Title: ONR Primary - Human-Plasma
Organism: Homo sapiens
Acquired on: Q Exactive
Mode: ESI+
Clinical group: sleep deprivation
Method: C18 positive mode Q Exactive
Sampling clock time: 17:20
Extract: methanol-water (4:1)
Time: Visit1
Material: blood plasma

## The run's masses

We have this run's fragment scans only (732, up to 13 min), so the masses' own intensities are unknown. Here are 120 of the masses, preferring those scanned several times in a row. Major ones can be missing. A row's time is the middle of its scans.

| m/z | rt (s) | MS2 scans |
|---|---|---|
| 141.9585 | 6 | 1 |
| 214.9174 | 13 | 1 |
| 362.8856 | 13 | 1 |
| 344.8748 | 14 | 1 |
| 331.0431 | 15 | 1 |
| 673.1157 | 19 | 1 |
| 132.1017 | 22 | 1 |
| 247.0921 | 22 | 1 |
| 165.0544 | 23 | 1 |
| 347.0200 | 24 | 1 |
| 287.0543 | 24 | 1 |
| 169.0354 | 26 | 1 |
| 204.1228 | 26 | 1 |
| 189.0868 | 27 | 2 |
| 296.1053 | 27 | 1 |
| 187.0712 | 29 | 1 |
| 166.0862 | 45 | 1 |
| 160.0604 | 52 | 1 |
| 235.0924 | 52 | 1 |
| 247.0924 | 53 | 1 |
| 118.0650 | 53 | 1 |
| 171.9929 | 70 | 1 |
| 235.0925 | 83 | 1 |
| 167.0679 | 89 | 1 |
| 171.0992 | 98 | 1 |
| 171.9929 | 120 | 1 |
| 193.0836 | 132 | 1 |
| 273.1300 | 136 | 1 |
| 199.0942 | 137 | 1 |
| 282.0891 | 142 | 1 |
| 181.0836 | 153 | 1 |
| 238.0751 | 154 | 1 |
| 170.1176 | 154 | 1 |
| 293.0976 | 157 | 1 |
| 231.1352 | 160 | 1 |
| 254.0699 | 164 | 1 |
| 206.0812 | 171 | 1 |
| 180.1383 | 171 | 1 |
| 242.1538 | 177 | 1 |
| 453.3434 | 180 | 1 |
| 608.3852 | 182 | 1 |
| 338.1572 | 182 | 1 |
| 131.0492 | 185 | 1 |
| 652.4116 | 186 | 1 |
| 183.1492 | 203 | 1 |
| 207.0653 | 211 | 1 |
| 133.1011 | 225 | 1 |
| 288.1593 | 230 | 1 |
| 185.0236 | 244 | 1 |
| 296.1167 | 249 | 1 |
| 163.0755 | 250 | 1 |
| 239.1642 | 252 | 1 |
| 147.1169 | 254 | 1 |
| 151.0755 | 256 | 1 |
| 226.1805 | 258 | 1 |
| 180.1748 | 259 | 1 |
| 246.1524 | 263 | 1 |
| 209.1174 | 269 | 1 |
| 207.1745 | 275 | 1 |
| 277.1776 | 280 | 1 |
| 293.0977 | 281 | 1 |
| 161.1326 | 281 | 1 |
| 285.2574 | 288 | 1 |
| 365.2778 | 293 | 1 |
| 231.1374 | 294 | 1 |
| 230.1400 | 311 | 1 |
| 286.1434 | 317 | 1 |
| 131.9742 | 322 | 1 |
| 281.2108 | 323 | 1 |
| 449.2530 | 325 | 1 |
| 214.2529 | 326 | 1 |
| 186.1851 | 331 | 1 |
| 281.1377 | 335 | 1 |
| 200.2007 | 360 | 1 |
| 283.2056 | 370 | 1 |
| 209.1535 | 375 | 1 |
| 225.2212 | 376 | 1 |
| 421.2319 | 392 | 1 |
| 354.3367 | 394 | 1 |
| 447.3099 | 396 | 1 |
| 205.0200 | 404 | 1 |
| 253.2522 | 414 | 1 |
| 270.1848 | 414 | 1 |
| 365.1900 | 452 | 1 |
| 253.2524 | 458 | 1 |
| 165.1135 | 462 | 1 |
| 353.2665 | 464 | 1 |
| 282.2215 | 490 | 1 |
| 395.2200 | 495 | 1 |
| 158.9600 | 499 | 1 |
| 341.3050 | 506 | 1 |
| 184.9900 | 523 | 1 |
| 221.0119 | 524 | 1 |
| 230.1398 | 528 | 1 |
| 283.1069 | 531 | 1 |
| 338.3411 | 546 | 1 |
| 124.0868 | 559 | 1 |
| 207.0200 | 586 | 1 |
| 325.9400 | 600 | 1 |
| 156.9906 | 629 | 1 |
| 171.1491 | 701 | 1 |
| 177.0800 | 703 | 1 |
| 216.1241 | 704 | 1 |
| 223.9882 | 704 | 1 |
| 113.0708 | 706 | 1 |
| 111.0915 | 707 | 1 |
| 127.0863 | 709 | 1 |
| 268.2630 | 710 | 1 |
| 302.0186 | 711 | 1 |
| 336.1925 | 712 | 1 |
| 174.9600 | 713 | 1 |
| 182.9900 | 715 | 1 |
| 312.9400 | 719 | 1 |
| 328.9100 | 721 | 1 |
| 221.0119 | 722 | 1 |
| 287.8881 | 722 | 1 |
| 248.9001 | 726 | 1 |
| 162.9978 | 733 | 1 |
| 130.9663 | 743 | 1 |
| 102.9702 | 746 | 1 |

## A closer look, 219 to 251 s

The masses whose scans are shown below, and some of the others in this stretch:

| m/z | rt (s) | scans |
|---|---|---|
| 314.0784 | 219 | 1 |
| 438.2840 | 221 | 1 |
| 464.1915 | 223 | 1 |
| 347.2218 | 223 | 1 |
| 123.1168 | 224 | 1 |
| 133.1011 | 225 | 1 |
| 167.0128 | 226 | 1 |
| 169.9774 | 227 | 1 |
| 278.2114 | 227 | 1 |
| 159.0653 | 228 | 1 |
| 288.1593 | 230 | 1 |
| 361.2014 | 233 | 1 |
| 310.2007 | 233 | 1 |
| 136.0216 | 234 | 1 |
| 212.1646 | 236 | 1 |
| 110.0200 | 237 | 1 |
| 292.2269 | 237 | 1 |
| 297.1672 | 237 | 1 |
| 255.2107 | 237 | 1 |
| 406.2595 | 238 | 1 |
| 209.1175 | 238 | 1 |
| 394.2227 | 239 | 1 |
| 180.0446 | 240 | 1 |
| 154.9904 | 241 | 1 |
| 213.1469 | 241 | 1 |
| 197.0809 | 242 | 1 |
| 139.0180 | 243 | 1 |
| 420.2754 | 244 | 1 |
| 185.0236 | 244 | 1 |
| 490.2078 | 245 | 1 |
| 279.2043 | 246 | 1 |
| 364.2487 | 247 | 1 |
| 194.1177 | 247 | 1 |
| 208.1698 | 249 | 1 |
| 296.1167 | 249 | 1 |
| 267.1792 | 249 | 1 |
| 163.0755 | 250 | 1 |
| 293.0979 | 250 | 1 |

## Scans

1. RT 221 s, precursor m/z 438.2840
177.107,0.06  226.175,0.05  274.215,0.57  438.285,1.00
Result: Tentative composition C24H40NO6+. A better scan would help confirm this. Confidence 0.82.
Peaks:
- 438.285 = C24H40NO6+ precursor
- 274.215 = C18H28NO+

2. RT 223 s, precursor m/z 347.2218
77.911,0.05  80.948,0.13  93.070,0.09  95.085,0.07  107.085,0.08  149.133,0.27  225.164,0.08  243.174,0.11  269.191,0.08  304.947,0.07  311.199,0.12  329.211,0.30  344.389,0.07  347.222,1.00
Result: Ion formula C21H31O4+; adduct and structure open. Confidence 1.00.
Peaks:
- 347.222 = C21H31O4+ precursor
- 329.211 = C21H29O3+ loss of H2O
- 269.191 = C19H25O+ loss of C2H6O3
- 243.174 = C17H23O+
- 225.164 = C17H21+
- 149.133 = C11H17+
- 107.085 = C8H11+
- 95.085 = C7H11+
- 93.070 = C7H9+

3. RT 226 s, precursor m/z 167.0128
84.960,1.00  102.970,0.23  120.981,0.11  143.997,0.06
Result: Likely inorganic or metal-containing ion. Confidence 0.80.

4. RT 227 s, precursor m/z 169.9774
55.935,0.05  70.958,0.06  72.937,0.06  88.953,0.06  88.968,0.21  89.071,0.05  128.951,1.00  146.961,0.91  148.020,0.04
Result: Likely inorganic or metal-containing ion. Confidence 0.80.

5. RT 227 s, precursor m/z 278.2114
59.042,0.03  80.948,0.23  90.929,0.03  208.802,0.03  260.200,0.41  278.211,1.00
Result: Ion C17H28NO2+, likely [M+H]+ of C17H27NO2; structure open. Confidence 0.77.
Structure candidates for C17H27NO2 [M+H]+, most likely first:
- CC1CC(O)C23CC4CN(C)CCC4C2C(=O)CC3C1 (0.10)
- CC1CC2CC(=O)C3CCCN4CCCCC23C4(O)C1 (0.05)
- something else (0.85)
Peaks:
- 278.211 = C17H28NO2+ precursor
- 260.200 = C17H26NO+ loss of H2O

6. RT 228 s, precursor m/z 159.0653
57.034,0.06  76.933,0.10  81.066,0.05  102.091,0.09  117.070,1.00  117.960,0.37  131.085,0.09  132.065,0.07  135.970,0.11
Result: Likely inorganic or metal-containing ion. A better scan would help confirm this. Confidence 0.78.

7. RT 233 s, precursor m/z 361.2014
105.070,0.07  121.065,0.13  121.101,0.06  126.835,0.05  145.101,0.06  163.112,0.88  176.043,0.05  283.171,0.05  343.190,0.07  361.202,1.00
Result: Tentatively Cortisone, CC12CCC(=O)C=C1CCC1C2C(=O)CC2(C)C1CCC2(O)C(=O)CO (C21H28O5, [M+H]+). Confidence 0.67. Class: Steroids and steroid derivatives.
Structure candidates for C21H28O5 [M+H]+, most likely first:
- Cortisone, CC12CCC(=O)C=C1CCC1C2C(=O)CC2(C)C1CCC2(O)C(=O)CO (0.67)
- something else (0.33)
Peaks:
- 361.202 = C21H29O5+ precursor
- 343.190 = C21H27O4+ loss of H2O
- 163.112 = C11H15O+
- 145.101 = C11H13+
- 121.101 = C9H13+
- 121.065 = C8H9O+
- 105.070 = C8H9+

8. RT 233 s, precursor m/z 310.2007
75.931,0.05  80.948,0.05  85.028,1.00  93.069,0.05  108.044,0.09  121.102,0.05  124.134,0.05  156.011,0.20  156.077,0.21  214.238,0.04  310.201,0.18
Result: Tentative composition C17H28NO4+. The call may need more than this one scan. Confidence 0.78.
Peaks:
- 310.201 = C17H28NO4+ precursor
- 121.102 = C9H13+
- 108.044 = C6H6NO+
- 93.069 = C7H9+
- 85.028 = C4H5O2+

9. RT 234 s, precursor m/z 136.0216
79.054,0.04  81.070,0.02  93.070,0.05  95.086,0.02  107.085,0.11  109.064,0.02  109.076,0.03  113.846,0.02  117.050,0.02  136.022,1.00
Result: Tentative composition C7H6NS+.

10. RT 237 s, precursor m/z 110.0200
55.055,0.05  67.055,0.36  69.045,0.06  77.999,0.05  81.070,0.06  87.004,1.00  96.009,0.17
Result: Unassigned.

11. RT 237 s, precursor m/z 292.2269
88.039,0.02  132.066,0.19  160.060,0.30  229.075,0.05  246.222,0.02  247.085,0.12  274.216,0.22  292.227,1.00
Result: Tentative composition C18H30NO2+.

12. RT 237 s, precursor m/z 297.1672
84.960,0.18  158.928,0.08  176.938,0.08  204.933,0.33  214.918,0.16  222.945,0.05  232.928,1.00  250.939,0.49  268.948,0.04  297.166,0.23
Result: Likely inorganic or metal-containing ion. Confidence 0.80.

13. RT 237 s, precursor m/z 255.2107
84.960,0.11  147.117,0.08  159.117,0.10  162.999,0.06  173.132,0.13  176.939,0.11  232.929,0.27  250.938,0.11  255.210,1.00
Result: Ion formula C19H27+; adduct and structure open. A better scan would help confirm this.

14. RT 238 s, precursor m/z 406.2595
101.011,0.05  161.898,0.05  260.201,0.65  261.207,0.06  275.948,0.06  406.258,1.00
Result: Tentative composition C23H36NO5+. A better scan would help confirm this. Confidence 0.74.
Peaks:
- 406.258 = C23H36NO5+ precursor
- 260.201 = C17H26NO+

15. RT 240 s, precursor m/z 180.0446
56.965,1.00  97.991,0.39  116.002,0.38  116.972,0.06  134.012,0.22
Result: Likely calcium adduct ion: CaC6H10N3O+. Confidence 0.52.

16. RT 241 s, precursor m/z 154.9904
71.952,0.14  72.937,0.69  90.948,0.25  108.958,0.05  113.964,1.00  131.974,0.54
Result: Likely inorganic or metal-containing ion. Confidence 0.80.

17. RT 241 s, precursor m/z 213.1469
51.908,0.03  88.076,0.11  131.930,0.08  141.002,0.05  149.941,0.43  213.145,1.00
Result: Likely inorganic or metal-containing ion. A better scan would help confirm this. Confidence 0.78.

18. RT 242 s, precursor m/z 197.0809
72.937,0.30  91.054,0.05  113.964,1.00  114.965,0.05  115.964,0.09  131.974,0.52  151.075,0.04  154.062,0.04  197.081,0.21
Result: Ion C10H13O4+, likely [M+H]+ of C10H12O4; structure open. Some main peaks are unassigned, so the spectrum may be mixed.

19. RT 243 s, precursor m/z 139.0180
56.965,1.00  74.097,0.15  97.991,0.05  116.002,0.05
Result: Likely inorganic or metal-containing ion. Confidence 0.80.

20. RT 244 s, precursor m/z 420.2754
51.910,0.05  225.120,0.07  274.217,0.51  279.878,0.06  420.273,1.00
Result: Ion formula C24H38NO5+; adduct and structure open. A better scan would help confirm this. Confidence 0.94.
Peaks:
- 420.273 = C24H38NO5+ precursor
- 274.217 = C18H28NO+

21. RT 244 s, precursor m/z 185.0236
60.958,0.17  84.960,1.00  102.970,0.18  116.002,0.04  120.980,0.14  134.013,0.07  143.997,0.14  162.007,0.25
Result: Likely calcium adduct ion: CaC5H9N2O3+. Confidence 0.93.

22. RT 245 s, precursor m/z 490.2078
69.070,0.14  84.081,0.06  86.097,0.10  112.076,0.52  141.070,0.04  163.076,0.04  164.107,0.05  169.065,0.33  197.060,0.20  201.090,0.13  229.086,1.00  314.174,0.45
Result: Ion C25H32NO9+, likely [M+H]+ of C25H31NO9; structure open. Confidence 0.89. Class: Organooxygen compounds.
Structure candidates for C25H31NO9 [M+H]+, most likely first:
- COc1cc(C=CC=CC=CC(=O)N2CCCCC2)ccc1OC1OC(C(=O)O)C(O)C(O)C1O (in silico) (0.15)
- something else (0.85)
Peaks:
- 314.174 = C19H24NO3+
- 229.086 = C14H13O3+
- 201.090 = C13H13O2+
- 197.060 = C13H9O2+
- 169.065 = C12H9O+
- 164.107 = C10H14NO+
- 163.076 = C10H11O2+
- 141.070 = C11H9+
- 112.076 = C6H10NO+
- 86.097 = C5H12N+
- 84.081 = C5H10N+
- 69.070 = C5H9+

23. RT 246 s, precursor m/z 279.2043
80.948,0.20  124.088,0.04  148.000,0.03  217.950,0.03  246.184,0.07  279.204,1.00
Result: Tentative composition C14H28N2NaO2+. This ion alone may not settle the call.

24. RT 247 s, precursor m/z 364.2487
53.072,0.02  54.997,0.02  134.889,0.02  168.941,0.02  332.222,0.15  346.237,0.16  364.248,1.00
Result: Tentative composition C21H34NO4+. Confidence 0.50.
Structure candidates for C21H33NO4 [M+H]+, most likely first:
- COc1cc2c(cc1OCCCO)CCN1CC(CC(C)C)C(O)CC21 (0.11)
- Cardiopetalidine, CCN1CC2(C)CCC(O)C34C5CC6CCC(O)(C5C6O)C(O)(CC23)C14 (0.03)
- something else (0.86)
Peaks:
- 364.248 = C21H34NO4+ precursor
- 346.237 = C21H32NO3+ loss of H2O
- 332.222 = C20H30NO3+ loss of CH4O

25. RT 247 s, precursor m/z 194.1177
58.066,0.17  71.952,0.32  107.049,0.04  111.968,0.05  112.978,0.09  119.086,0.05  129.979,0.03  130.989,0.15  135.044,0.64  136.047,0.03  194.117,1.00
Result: Ion C11H16NO2+, likely [M]+ of C11H16NO2; structure open. Confidence 0.81.
Structure candidates for C11H16NO2 [M]+, most likely first:
- (4-carboxyphenyl)methyl-trimethylazanium, C[N+](C)(C)Cc1ccc(C(=O)O)cc1 (0.48)
- (3-carboxyphenyl)methyl-trimethylazanium, C[N+](C)(C)Cc1cccc(C(=O)O)c1 (0.03)
- something else (0.49)
Peaks:
- 194.117 = C11H16NO2+ precursor
- 135.044 = C8H7O2+ loss of C3H9N
- 119.086 = C9H11+ loss of C2H5NO2
- 107.049 = C7H7O+ loss of C4H9NO
- 58.066 = C3H8N+

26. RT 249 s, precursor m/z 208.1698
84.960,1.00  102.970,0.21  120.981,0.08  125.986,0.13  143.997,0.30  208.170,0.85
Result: Tentative composition C13H22NO+. A better scan would help confirm this. Some main peaks are unassigned, so the spectrum may be mixed.

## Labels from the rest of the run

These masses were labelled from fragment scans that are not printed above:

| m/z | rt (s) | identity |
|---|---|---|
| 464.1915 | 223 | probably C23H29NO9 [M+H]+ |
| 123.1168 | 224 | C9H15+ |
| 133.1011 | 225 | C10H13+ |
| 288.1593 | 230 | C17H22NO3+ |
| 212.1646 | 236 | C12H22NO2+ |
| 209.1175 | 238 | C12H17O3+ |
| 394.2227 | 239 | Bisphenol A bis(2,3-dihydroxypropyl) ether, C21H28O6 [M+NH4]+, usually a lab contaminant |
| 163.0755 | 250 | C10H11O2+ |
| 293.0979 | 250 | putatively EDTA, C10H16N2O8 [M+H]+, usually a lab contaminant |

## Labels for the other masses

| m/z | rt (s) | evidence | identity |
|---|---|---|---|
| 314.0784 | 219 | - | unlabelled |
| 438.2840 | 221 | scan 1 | tentatively C24H40NO6+ |
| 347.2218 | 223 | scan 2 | C21H31O4+ |
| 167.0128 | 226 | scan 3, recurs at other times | probably an inorganic or metal-containing ion (perhaps background, or a peak's tail) |
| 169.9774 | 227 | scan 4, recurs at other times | probably an inorganic or metal-containing ion (perhaps background, or a peak's tail) |
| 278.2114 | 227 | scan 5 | probably C17H27NO2 [M+H]+ |
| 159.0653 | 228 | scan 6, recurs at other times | probably an inorganic or metal-containing ion (perhaps background, or a peak's tail) |
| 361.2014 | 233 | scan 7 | tentatively Cortisone, C21H28O5 [M+H]+ |
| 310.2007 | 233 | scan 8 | tentatively C17H28NO4+ |
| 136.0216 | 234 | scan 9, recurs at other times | tentatively C7H6NS+ (perhaps background, or a peak's tail) |
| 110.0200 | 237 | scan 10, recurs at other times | unlabelled (perhaps background, or a peak's tail) |
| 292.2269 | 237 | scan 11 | tentatively C18H30NO2+ |
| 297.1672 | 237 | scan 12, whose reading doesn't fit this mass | unlabelled |
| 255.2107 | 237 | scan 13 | probably C19H27+ |
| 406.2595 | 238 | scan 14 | tentatively C23H36NO5+ |
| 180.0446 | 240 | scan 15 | probably a calcium adduct ion |
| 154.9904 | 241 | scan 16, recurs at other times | probably an inorganic or metal-containing ion (perhaps background, or a peak's tail) |
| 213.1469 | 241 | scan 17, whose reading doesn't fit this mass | unlabelled |
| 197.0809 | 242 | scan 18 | probably C10H12O4 [M+H]+ (the spectrum may be mixed) |
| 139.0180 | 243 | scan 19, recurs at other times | probably an inorganic or metal-containing ion (perhaps background, or a peak's tail) |
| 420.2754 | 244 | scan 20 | probably C24H38NO5+ |
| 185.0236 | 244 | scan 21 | probably a calcium adduct ion |
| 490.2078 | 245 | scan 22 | probably C25H31NO9 [M+H]+ |
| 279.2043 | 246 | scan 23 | tentatively C14H28N2NaO2+ |
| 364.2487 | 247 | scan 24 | tentatively C21H34NO4+ |
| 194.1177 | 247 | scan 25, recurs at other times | probably C11H16NO2 [M]+ (perhaps background, or a peak's tail) |
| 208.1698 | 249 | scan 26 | tentatively C13H22NO+ (the spectrum may be mixed) |
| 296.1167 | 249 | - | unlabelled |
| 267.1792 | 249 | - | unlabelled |